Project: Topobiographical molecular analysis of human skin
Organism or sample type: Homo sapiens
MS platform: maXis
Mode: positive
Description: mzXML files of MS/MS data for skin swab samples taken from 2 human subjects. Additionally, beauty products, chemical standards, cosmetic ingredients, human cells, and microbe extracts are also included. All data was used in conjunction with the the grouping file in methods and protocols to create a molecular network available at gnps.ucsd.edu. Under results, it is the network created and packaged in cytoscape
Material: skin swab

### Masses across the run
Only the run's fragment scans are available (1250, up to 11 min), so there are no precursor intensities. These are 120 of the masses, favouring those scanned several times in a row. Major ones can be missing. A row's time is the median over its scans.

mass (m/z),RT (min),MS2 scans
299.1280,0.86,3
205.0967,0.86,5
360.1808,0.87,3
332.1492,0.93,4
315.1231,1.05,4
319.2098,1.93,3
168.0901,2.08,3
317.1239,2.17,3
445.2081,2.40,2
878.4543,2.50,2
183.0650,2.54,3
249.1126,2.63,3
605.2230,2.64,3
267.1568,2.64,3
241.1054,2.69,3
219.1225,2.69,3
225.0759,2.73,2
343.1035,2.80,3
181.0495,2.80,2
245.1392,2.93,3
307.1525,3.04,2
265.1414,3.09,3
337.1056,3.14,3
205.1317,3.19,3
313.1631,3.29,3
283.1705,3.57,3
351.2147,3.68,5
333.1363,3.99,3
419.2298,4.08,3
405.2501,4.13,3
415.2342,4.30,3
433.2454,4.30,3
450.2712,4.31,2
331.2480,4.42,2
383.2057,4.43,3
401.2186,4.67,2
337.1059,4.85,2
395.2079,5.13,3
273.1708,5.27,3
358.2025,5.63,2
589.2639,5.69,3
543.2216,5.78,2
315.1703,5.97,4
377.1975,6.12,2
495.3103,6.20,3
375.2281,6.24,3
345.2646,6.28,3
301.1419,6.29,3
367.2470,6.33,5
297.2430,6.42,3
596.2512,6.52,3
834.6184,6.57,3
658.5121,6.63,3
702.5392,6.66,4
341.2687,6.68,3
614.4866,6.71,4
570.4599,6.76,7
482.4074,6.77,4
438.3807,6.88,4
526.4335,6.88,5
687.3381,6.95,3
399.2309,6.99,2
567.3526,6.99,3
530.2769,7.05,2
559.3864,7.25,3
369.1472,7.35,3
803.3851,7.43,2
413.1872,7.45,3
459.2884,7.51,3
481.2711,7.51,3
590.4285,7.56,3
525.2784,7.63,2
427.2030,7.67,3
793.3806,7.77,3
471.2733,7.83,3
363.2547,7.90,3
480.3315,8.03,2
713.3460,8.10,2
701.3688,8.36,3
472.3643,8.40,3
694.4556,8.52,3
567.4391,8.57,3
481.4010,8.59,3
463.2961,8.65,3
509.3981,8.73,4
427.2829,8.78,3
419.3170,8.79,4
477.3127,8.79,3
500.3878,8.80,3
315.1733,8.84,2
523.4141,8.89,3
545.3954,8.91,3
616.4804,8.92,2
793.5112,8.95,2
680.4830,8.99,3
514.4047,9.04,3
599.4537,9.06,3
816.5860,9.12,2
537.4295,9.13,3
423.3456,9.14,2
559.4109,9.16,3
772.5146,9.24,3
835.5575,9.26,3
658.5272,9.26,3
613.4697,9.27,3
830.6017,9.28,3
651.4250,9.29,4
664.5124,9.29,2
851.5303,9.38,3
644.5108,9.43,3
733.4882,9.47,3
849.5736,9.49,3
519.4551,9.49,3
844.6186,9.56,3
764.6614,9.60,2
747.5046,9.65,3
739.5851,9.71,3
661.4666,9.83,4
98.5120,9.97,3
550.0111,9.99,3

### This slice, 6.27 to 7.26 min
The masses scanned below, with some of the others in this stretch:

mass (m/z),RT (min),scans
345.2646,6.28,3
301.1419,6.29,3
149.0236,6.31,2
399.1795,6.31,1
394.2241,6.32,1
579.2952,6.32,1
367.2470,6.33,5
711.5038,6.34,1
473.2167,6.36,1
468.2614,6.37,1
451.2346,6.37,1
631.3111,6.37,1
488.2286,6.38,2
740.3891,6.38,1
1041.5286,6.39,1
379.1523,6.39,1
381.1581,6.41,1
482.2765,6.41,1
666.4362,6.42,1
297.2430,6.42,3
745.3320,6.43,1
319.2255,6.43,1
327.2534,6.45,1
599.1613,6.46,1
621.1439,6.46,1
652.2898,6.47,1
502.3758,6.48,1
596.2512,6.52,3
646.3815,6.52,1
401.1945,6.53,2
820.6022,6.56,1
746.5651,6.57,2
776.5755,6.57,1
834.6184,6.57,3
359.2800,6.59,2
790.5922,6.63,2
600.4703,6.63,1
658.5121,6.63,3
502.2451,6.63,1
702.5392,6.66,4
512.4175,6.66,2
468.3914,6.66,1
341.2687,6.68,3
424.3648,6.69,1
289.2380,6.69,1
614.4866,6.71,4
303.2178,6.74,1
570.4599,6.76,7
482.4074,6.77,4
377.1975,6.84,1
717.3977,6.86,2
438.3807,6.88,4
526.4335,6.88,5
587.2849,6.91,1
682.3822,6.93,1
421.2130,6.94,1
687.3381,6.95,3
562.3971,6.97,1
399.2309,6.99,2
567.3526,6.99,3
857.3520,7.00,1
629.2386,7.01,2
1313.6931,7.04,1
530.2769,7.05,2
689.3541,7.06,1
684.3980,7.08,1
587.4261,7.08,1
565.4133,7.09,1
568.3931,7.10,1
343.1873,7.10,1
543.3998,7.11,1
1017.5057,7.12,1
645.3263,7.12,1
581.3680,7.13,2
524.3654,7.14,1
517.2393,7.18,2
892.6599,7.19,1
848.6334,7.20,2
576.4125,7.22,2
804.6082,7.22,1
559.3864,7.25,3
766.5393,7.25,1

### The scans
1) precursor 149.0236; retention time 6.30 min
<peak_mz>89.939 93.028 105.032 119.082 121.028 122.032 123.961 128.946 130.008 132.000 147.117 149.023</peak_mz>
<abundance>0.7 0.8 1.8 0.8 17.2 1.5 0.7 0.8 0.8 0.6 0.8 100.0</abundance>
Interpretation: Tentative composition C8H5O3+. A better scan would help confirm this. Estimated probability 0.69.
Fragment ions:
- 105.032: C7H5O+ (CO2 lost)
- 121.028: C7H5O2+ (CO lost)
- 149.023: precursor

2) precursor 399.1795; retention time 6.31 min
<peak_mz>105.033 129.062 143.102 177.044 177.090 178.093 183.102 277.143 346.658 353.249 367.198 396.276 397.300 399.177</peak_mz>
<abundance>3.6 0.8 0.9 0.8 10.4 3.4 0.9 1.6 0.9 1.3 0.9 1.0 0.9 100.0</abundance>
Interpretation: Likely formula C21H28O6 ([M+Na]+, ion C21H28NaO6+). Another ion of the same compound would help confirm this. Estimated probability 0.88.
Fragment ions:
- 105.033: C7H5O+
- 183.102: C10H15O3+
- 399.177: precursor

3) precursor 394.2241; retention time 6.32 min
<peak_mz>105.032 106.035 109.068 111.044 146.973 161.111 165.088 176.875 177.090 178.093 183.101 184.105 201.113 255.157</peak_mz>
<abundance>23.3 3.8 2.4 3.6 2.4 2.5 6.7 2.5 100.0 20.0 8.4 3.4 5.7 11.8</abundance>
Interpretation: Elutes with scan 2, and together they fit one molecule, C21H28O6, as [M+Na]+ there and [M+NH4]+ here. That would make the ion C21H32NO6+.
Fragment ions:
- 105.032: C7H5O+
- 183.101: C10H15O3+
- 255.157: C14H23O4+

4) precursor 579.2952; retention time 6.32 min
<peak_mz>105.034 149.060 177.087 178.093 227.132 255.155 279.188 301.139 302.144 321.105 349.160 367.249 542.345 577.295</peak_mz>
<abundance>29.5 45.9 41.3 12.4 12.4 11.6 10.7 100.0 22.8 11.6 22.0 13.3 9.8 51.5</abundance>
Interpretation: Tentative composition C32H44NaO8+. A better scan would help confirm this. Estimated probability 0.87.
Fragment ions:
- 105.034: C7H5O+
- 149.060: C9H9O2+
- 279.188: C15H28NaO3+
- 321.105: C18H18NaO4+
- 367.249: C21H35O5+

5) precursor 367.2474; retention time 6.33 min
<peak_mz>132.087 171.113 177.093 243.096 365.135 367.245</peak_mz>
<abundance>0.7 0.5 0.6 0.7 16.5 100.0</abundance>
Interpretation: Ion formula C19H36NaO5+; adduct and structure open. Another ion of the same compound would help confirm this.

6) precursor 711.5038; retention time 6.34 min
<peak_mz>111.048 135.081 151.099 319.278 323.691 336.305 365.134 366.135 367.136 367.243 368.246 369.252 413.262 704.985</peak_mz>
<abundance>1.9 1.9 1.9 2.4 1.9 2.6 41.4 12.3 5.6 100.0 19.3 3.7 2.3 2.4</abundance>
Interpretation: Tentative composition C38H72NaO10+. Another ion of the same compound would help confirm this. Estimated probability 0.71.

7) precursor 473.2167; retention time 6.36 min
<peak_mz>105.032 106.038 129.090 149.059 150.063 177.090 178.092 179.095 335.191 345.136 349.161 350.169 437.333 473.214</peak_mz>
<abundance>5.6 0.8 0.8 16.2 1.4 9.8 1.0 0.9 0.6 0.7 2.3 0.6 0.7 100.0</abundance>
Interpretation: Likely formula C24H34O8 ([M+Na]+, ion C24H34NaO8+). Another ion of the same compound would help confirm this. Estimated probability 0.80.
Fragment ions:
- 129.090: C7H13O2+
- 149.059: C9H9O2+
- 473.214: precursor

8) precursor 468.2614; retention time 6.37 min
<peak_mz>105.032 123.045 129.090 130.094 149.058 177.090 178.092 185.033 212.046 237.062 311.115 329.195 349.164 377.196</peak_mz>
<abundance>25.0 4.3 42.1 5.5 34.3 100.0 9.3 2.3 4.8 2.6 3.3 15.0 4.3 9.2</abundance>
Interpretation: Appears at about the same time as scan 7, and together they fit one molecule, C24H34O8, as [M+Na]+ there and [M+NH4]+ here. So this ion is probably C24H38NO8+.
Fragment ions:
- 105.032: C7H5O+
- 123.045: C7H7O2+
- 129.090: C7H13O2+
- 149.058: C9H9O2+
- 329.195: C17H29O6+
- 349.164: C19H25O6+
- 377.196: C21H29O6+ (C3H9NO2 lost)

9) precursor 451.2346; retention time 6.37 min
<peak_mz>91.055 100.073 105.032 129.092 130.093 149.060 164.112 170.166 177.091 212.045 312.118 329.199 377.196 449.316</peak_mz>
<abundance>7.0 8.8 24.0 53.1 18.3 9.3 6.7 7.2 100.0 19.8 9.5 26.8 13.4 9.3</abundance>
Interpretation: Comes out with scan 7, and together they fit one molecule, C24H34O8, as [M+Na]+ there and [M+H]+ here. The ion is then C24H35O8+.
Fragment ions:
- 91.055: C7H7+
- 105.032: C7H5O+
- 129.092: C7H13O2+
- 149.060: C9H9O2+
- 377.196: C21H29O6+ (C3H6O2 lost)

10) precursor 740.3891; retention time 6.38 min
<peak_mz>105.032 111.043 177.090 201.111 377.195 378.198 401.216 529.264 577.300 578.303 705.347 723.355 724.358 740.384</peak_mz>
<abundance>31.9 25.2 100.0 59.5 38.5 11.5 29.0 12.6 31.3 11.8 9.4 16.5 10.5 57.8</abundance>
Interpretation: Likely formula C37H54O14 ([M+NH4]+, ion C37H58NO14+). Estimated probability 0.88.
Fragment ions:
- 105.032: C7H5O+
- 111.043: C6H7O2+
- 201.111: C10H17O4+
- 377.195: C21H29O6+
- 401.216: C20H33O8+
- 529.264: C26H41O11+
- 577.300: C31H45O10+
- 705.347: C37H53O13+ (H2O + NH3 lost)
- 723.355: C37H55O14+ (NH3 lost)
- 724.358: C36H54NO14+ (CH4 lost)
- 740.384: precursor

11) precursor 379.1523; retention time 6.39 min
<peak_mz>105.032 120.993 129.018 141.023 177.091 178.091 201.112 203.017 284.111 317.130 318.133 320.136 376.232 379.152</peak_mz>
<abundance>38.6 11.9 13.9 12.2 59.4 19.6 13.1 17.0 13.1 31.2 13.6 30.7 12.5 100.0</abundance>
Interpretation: Ion formula C21H24NaO5+; adduct and structure open. Another ion of the same compound would help confirm this.

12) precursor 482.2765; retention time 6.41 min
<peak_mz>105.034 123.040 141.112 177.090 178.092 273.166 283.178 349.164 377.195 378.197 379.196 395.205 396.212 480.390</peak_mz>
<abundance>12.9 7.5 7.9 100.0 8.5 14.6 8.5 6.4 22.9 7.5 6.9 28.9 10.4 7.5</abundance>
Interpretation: Ion formula C20H45NNaO8S+; adduct and structure open. Another ion of the same compound would help confirm this. Estimated probability 0.90.
Fragment ions:
- 105.034: C7H5O+
- 273.166: C12H26NaO5+
- 349.164: C14H30NaO6S+
- 395.205: C18H35O7S+

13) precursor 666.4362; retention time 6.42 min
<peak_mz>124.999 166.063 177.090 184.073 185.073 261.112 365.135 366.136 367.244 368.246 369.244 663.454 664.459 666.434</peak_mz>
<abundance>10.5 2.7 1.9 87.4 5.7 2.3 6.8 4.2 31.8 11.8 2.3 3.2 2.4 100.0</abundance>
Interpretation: Tentative composition C33H65NO10P+. Estimated probability 0.58.
Fragment ions:
- 124.999: C2H6O4P+
- 367.244: C21H35O5+
- 666.434: precursor

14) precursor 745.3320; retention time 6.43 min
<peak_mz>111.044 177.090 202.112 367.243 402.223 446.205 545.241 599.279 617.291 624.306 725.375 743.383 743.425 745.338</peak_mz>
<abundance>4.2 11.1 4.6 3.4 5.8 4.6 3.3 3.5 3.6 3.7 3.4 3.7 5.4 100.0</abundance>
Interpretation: Tentative composition C37H54NaO14+. Another ion of the same compound would help confirm this. Estimated probability 0.76.
Fragment ions:
- 111.044: C6H7O2+
- 545.241: C29H37O10+
- 599.279: C31H44NaO10+
- 745.338: precursor

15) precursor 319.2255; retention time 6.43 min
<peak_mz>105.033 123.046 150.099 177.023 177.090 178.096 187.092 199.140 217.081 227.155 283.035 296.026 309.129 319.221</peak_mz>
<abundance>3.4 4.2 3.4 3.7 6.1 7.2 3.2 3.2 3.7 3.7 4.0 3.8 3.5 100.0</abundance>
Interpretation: Tentative composition C18H32NaO3+. Another ion of the same compound would help confirm this.

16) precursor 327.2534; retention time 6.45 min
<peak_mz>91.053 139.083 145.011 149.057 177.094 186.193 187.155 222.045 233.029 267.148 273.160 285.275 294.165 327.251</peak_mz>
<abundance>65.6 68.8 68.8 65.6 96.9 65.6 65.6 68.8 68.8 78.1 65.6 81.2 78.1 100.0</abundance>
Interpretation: Tentative composition C19H35O4+. Another ion of the same compound would help confirm this.

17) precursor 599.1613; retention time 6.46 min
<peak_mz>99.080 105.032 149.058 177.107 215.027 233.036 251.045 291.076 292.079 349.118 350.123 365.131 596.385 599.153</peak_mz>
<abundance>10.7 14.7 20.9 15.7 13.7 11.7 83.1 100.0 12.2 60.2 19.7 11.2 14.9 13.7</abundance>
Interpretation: Likely formula C30H32O9P2 ([M+H]+, ion C30H33O9P2+). Estimated probability 0.94. Class: Organic phosphoric acids and derivatives.
Structure candidates for C30H32O9P2 [M+H]+, most likely first:
- 15% CC(COP(=O)(Oc1ccccc1)Oc1ccccc1)OC(C)COP(=O)(Oc1ccccc1)Oc1ccccc1
- 6% O=P(OCCCOCCCOP(=O)(Oc1ccccc1)Oc1ccccc1)(Oc1ccccc1)Oc1ccccc1 (in silico)
- 3% CC(COCC(C)OP(=O)(Oc1ccccc1)Oc1ccccc1)OP(=O)(Oc1ccccc1)Oc1ccccc1 (in silico)
- 76% something else
Fragment ions:
- 99.080: C6H11O+
- 105.032: C7H5O+
- 149.058: C9H9O2+
- 599.153: precursor

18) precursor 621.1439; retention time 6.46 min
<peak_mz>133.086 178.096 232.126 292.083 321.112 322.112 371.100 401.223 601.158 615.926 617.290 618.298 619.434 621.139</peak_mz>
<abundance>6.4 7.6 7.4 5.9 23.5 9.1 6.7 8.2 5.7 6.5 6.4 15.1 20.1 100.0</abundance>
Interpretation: Elutes with scan 17, and the two masses fit one molecule, C30H32O9P2, as [M+H]+ there and [M+Na]+ here. That would make the ion C30H32NaO9P2+.

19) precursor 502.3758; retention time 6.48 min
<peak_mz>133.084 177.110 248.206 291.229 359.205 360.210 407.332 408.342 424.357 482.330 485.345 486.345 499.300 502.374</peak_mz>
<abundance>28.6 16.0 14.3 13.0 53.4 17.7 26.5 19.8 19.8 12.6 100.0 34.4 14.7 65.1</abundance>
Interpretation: Tentative composition C27H52NO7+. A better scan would help confirm this. Estimated probability 0.88.
Fragment ions:
- 359.205: C18H31O7+
- 407.332: C22H47O6+ (C5H5NO lost)
- 408.342: C25H46NO3+ (C2H6O4 lost)
- 485.345: C27H49O7+ (NH3 lost)
- 486.345: C26H48NO7+ (CH4 lost)
- 502.374: precursor

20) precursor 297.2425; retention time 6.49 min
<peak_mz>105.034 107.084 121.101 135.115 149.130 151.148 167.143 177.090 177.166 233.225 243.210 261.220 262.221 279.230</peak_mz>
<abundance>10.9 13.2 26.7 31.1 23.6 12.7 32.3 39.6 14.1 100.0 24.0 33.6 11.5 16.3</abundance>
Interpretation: Likely formula C18H32O3 ([M+H]+, ion C18H33O3+). Estimated probability 0.78.
Fragment ions:
- 105.034: C7H5O+
- 107.084: C8H11+
- 121.101: C9H13+
- 135.115: C10H15+
- 149.130: C11H17+
- 151.148: C11H19+
- 167.143: C11H19O+
- 233.225: C17H29+ (CH2O2 + H2O lost)
- 243.210: C18H27+ (3 H2O lost)
- 261.220: C18H29O+ (2 H2O lost)
- 279.230: C18H31O2+ (H2O lost)

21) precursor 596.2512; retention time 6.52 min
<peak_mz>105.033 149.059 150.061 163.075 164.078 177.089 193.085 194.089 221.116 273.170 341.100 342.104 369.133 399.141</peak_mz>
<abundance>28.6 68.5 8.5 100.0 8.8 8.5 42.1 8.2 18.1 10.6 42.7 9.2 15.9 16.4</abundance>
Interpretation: Likely formula C32H34O10 ([M+NH4]+, ion C32H38NO10+). Estimated probability 0.85.
Fragment ions:
- 105.033: C7H5O+
- 149.059: C9H9O2+
- 163.075: C10H11O2+
- 193.085: C11H13O3+
- 221.116: C13H17O3+
- 273.170: C14H25O5+
- 341.100: C19H17O6+
- 369.133: C21H21O6+
- 399.141: C22H23O7+

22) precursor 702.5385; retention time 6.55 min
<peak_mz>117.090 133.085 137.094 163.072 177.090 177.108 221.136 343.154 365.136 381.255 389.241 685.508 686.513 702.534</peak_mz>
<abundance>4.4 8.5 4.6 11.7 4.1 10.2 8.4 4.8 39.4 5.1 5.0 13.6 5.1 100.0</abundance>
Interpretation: Tentative composition C35H76NO12+. A better scan would help confirm this.

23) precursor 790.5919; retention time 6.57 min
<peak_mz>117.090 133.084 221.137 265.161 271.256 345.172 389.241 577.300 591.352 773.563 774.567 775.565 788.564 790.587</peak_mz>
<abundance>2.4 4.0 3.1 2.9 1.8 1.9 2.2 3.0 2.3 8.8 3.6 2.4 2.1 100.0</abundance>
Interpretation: Tentative composition C39H84NO14+. A better scan would help confirm this. Estimated probability 0.74.
Fragment ions:
- 117.090: C6H13O2+
- 133.084: C6H13O3+
- 221.137: C10H21O5+
- 265.161: C12H25O6+
- 345.172: C13H29O10+
- 591.352: C26H55O14+
- 773.563: C39H81O14+ (NH3 lost)
- 790.587: precursor

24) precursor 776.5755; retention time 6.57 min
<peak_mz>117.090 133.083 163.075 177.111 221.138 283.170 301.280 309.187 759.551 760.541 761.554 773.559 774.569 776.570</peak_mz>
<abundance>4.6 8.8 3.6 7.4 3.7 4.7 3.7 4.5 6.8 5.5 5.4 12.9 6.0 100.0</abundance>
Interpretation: Tentative composition C38H82NO14+. Another ion of the same compound would help confirm this.

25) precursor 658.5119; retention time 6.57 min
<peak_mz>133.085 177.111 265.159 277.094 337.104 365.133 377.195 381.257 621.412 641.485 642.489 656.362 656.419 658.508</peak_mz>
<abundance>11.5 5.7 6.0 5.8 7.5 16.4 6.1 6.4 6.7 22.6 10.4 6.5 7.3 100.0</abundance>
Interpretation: Ion formula C33H72NO11+; adduct and structure open. A better scan would help confirm this.

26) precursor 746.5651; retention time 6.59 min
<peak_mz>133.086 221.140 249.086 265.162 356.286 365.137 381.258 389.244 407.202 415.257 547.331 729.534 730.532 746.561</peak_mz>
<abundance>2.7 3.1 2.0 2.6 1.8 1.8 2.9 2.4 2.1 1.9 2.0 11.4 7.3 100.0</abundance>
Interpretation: Tentative composition C37H80NO13+. Estimated probability 0.89. Class: Organooxygen compounds. A better scan would help confirm this.
Fragment ions:
- 133.086: C6H13O3+
- 265.162: C12H25O6+
- 389.244: C27H33O2+
- 547.331: C24H51O13+
- 729.534: C37H77O13+ (NH3 lost)
- 730.532: C36H76NO13+ (CH4 lost)
- 746.561: precursor

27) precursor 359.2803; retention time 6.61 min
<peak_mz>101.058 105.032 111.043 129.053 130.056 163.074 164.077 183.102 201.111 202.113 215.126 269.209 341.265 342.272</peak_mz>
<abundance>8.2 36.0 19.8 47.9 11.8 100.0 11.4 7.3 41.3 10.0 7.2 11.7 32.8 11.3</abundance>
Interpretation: Likely formula C20H38O5 ([M+H]+, ion C20H39O5+). Estimated probability 0.95. Class: Fatty Acyls.
Fragment ions:
- 101.058: C5H9O2+
- 105.032: C7H5O+
- 111.043: C6H7O2+
- 129.053: C6H9O3+
- 163.074: C10H11O2+
- 183.102: C10H15O3+
- 201.111: C10H17O4+
- 215.126: C11H19O4+
- 269.209: C16H29O3+ (C4H10O2 lost)
- 341.265: C20H37O4+ (H2O lost)

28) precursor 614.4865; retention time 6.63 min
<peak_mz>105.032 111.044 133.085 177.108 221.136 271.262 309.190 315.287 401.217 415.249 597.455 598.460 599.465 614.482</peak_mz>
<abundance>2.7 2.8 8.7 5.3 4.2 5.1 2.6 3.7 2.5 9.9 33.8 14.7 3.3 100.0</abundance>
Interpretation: Likely formula C31H64O10 ([M+NH4]+, ion C31H68NO10+). Estimated probability 0.93. Class: Organooxygen compounds.
Fragment ions:
- 105.032: C7H5O+
- 111.044: C6H7O2+
- 133.085: C6H13O3+
- 221.136: C10H21O5+
- 271.262: C17H35O2+
- 309.190: C14H29O7+
- 315.287: C19H39O3+
- 415.249: C18H39O10+
- 597.455: C31H65O10+ (NH3 lost)
- 614.482: precursor

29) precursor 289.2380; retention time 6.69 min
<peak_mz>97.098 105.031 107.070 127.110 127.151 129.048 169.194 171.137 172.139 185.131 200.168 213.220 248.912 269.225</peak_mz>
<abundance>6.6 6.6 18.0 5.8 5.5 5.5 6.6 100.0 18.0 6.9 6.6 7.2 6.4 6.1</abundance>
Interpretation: Tentative composition C16H33O4+. Estimated probability 0.64.
Structure candidates for C16H32O4 [M+H]+, most likely first:
- 32% 2-(2-butoxyethoxy)ethyl octanoate, CCCCCCCC(=O)OCCOCCOCCCC
- 6% 2-(2-butoxyethoxy)ethyl 2-ethyl-4-methylpentanoate, CCCCOCCOCCOC(=O)C(CC)CC(C)C
- 62% something else
Fragment ions:
- 107.070: C4H11O3+
- 127.110: C8H15O+
- 169.194: C12H25+
- 171.137: C10H19O2+
- 213.220: C14H29O+ (C2H4O3 lost)

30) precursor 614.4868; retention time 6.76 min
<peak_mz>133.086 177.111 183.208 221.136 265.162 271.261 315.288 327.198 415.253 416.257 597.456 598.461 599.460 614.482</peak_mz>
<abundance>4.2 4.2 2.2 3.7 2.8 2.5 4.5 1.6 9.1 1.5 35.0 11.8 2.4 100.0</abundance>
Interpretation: Likely formula C31H64O10 ([M+NH4]+, ion C31H68NO10+). Estimated probability 0.98. Class: Organooxygen compounds.
Fragment ions:
- 133.086: C6H13O3+
- 177.111: C8H17O4+
- 183.208: C13H27+
- 221.136: C10H21O5+
- 265.162: C12H25O6+
- 271.261: C17H35O2+
- 315.288: C19H39O3+
- 327.198: C14H31O8+
- 415.253: C18H39O10+
- 597.456: C31H65O10+ (NH3 lost)
- 614.482: precursor

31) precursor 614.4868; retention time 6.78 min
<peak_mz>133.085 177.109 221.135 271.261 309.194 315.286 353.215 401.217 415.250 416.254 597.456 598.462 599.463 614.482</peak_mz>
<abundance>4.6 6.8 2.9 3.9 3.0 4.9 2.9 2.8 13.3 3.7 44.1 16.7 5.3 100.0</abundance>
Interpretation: Likely formula C31H64O10 ([M+NH4]+, ion C31H68NO10+). Estimated probability 0.95. Class: Organooxygen compounds.
Fragment ions:
- 133.085: C6H13O3+
- 221.135: C10H21O5+
- 271.261: C17H35O2+
- 315.286: C19H39O3+
- 415.250: C18H39O10+
- 597.456: C31H65O10+ (NH3 lost)
- 614.482: precursor

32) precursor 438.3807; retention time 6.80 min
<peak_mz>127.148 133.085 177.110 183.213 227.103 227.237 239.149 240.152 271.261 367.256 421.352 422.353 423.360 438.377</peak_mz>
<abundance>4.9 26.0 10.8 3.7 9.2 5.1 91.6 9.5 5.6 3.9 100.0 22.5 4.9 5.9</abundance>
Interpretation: Likely formula C23H48O6 ([M+NH4]+, ion C23H52NO6+). Estimated probability 0.94. Class: Organooxygen compounds.
Structure candidates for C23H48O6 [M+NH4]+, most likely first:
- 37% 2-[2-[2-[2-(2-tridecoxyethoxy)ethoxy]ethoxy]ethoxy]ethanol, CCCCCCCCCCCCCOCCOCCOCCOCCOCCO
- 3% CCCCCCCCCCC(C)COCCOCCOCCOCCOCCO (in silico)
- 60% something else
Fragment ions:
- 127.148: C9H19+
- 227.237: C15H31O+
- 239.149: C10H23O6+
- 421.352: C23H49O6+ (NH3 lost)
- 438.377: precursor

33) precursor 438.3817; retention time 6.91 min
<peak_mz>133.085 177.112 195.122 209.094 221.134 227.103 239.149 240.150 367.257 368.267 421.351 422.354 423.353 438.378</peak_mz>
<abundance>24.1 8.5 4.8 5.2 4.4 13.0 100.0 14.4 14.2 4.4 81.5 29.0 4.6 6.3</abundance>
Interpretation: Likely formula C23H48O6 ([M+NH4]+, ion C23H52NO6+). Estimated probability 0.93. Class: Organooxygen compounds.
Structure candidates for C23H48O6 [M+NH4]+, most likely first:
- 37% 2-[2-[2-[2-(2-tridecoxyethoxy)ethoxy]ethoxy]ethoxy]ethanol, CCCCCCCCCCCCCOCCOCCOCCOCCOCCO
- 3% CCCCCCCCCCC(C)COCCOCCOCCOCCOCCO (in silico)
- 60% something else
Fragment ions:
- 195.122: C8H19O5+
- 221.134: C10H21O5+
- 239.149: C10H23O6+
- 421.351: C23H49O6+ (NH3 lost)
- 438.378: precursor

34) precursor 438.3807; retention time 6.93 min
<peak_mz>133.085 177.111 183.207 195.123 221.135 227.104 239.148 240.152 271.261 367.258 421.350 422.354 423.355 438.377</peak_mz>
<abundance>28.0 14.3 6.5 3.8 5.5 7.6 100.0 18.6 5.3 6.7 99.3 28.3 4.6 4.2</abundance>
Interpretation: Likely formula C23H48O6 ([M+NH4]+, ion C23H52NO6+). Estimated probability 0.94. Class: Organooxygen compounds.
Structure candidates for C23H48O6 [M+NH4]+, most likely first:
- 37% 2-[2-[2-[2-(2-tridecoxyethoxy)ethoxy]ethoxy]ethoxy]ethanol, CCCCCCCCCCCCCOCCOCCOCCOCCOCCO
- 3% CCCCCCCCCCC(C)COCCOCCOCCOCCOCCO (in silico)
- 60% something else
Fragment ions:
- 221.135: C10H21O5+
- 239.148: C10H23O6+
- 421.350: C23H49O6+ (NH3 lost)
- 438.377: precursor

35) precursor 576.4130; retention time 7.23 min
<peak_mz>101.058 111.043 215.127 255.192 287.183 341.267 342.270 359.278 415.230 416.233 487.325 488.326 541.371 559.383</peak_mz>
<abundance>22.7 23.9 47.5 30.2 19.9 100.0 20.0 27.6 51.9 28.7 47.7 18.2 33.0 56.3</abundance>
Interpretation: Likely formula C30H54O9 ([M+NH4]+, ion C30H58NO9+). Estimated probability 0.94. Class: Fatty Acyls.
Fragment ions:
- 101.058: C5H9O2+
- 111.043: C6H7O2+
- 215.127: C11H19O4+
- 255.192: C15H27O3+
- 287.183: C15H27O5+
- 341.267: C20H37O4+
- 359.278: C20H39O5+
- 487.325: C26H47O8+ (C4H11NO lost)
- 541.371: C30H53O8+ (H2O + NH3 lost)
- 559.383: C30H55O9+ (NH3 lost)

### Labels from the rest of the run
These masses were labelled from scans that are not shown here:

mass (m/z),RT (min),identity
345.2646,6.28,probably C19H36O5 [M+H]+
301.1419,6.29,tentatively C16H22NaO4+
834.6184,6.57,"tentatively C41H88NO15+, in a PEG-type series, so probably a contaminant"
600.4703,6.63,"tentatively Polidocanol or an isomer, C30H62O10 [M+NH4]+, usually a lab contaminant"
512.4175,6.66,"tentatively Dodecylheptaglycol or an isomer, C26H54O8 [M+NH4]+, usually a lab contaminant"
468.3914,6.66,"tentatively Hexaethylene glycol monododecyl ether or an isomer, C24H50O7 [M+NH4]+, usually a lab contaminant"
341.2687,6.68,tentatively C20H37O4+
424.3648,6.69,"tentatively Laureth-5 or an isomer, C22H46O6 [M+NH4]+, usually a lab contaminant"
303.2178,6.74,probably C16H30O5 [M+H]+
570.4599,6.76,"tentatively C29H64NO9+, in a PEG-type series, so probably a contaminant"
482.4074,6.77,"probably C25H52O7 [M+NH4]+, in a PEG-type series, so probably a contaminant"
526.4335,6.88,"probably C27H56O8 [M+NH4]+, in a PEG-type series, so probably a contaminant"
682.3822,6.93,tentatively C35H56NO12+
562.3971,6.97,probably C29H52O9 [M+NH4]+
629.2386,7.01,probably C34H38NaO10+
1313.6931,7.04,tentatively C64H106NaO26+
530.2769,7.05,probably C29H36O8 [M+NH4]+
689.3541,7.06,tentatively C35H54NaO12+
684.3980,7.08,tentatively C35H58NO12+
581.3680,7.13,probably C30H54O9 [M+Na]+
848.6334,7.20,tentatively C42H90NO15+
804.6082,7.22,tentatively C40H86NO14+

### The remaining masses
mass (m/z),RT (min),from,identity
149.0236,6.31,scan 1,tentatively C8H5O3+
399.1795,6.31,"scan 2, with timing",probably [M+Na]+ of the molecule that gives 394.2241 (C21H28O6)
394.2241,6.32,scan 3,probably C21H28O6 [M+NH4]+
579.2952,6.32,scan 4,tentatively C32H44NaO8+
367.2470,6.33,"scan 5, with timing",probably [M+Na]+ of the molecule that gives 345.2646 (C19H36O5)
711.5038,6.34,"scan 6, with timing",probably [2M+Na]+ of the molecule that gives 345.2646 (C19H36O5)
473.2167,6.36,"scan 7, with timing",probably [M+Na]+ of the molecule that gives 468.2614 (C24H34O8)
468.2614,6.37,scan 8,probably C24H34O8 [M+NH4]+
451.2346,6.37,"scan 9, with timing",probably [M+H]+ of the molecule that gives 468.2614 (C24H34O8)
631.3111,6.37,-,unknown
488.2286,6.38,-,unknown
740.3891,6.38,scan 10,probably C37H54O14 [M+NH4]+
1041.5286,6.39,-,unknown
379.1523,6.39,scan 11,probably C21H24NaO5+
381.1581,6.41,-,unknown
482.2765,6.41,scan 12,probably C20H45NNaO8S+
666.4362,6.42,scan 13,tentatively C33H65NO10P+
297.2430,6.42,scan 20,probably C18H32O3 [M+H]+
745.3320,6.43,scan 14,tentatively C37H54NaO14+
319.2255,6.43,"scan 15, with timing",probably [M+Na]+ of the molecule that gives 297.2430 (C18H32O3)
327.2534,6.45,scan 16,tentatively C19H35O4+
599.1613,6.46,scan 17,probably C30H32O9P2 [M+H]+
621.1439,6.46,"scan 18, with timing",probably [M+Na]+ of the molecule that gives 599.1613 (C30H32O9P2)
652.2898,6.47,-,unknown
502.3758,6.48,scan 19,tentatively C27H52NO7+
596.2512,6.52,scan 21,probably C32H34O10 [M+NH4]+
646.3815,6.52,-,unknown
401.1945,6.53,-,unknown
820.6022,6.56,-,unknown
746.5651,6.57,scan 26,"tentatively C37H80NO13+, in a PEG-type series, so probably a contaminant"
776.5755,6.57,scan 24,tentatively C38H82NO14+
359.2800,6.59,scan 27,probably C20H38O5 [M+H]+
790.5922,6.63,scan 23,"tentatively C39H84NO14+, in a PEG-type series, so probably a contaminant"
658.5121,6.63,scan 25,"probably C33H72NO11+, in a PEG-type series, so probably a contaminant"
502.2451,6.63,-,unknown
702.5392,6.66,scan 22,"tentatively C35H76NO12+, in a PEG-type series, so probably a contaminant"
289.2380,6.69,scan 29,tentatively C16H33O4+
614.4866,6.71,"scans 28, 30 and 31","probably C31H64O10 [M+NH4]+, in a PEG-type series, so probably a contaminant"
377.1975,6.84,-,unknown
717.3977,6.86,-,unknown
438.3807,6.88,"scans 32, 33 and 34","probably C23H48O6 [M+NH4]+, in a PEG-type series, so probably a contaminant"
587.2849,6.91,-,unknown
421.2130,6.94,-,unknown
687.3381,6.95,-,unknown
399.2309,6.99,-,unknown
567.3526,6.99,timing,probably [M+Na]+ of the molecule that gives 562.3971 (C29H52O9)
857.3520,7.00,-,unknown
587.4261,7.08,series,"probably a PEG-type polymer or detergent, one of a series 44.026 Da apart in neutral mass"
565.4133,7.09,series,"probably a PEG-type polymer or detergent, one of a series 44.026 Da apart in neutral mass"
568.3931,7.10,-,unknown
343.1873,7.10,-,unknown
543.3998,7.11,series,"probably a PEG-type polymer or detergent, one of a series 44.026 Da apart in neutral mass"
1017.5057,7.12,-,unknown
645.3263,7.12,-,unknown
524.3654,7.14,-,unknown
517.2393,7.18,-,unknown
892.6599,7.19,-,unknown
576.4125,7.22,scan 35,probably C30H54O9 [M+NH4]+
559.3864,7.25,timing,probably [M+H]+ of the molecule that gives 576.4125 (C30H54O9)
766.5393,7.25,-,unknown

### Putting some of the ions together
- At 6.28 min, 3 masses probably come from one molecule, C19H36O5: 345.2646 [M+H]+, 367.2470 [M+Na]+ and 711.5038 [2M+Na]+.
- At 6.32 min, 2 masses probably come from one molecule, C21H28O6: 394.2241 [M+NH4]+ and 399.1795 [M+Na]+.
- At 6.37 min, 3 masses probably come from one molecule, C24H34O8: 468.2614 [M+NH4]+, 451.2346 [M+H]+ and 473.2167 [M+Na]+.
- At 6.42 min, 2 masses probably come from one molecule, C18H32O3: 297.2430 [M+H]+ and 319.2255 [M+Na]+.
- At 6.46 min, 2 masses probably come from one molecule, C30H32O9P2: 599.1613 [M+H]+ and 621.1439 [M+Na]+.
- At 6.97 min, 2 masses probably come from one molecule, C29H52O9: 562.3971 [M+NH4]+ and 567.3526 [M+Na]+.
- At 7.22 min, 2 masses probably come from one molecule, C30H54O9: 576.4125 [M+NH4]+ and 559.3864 [M+H]+.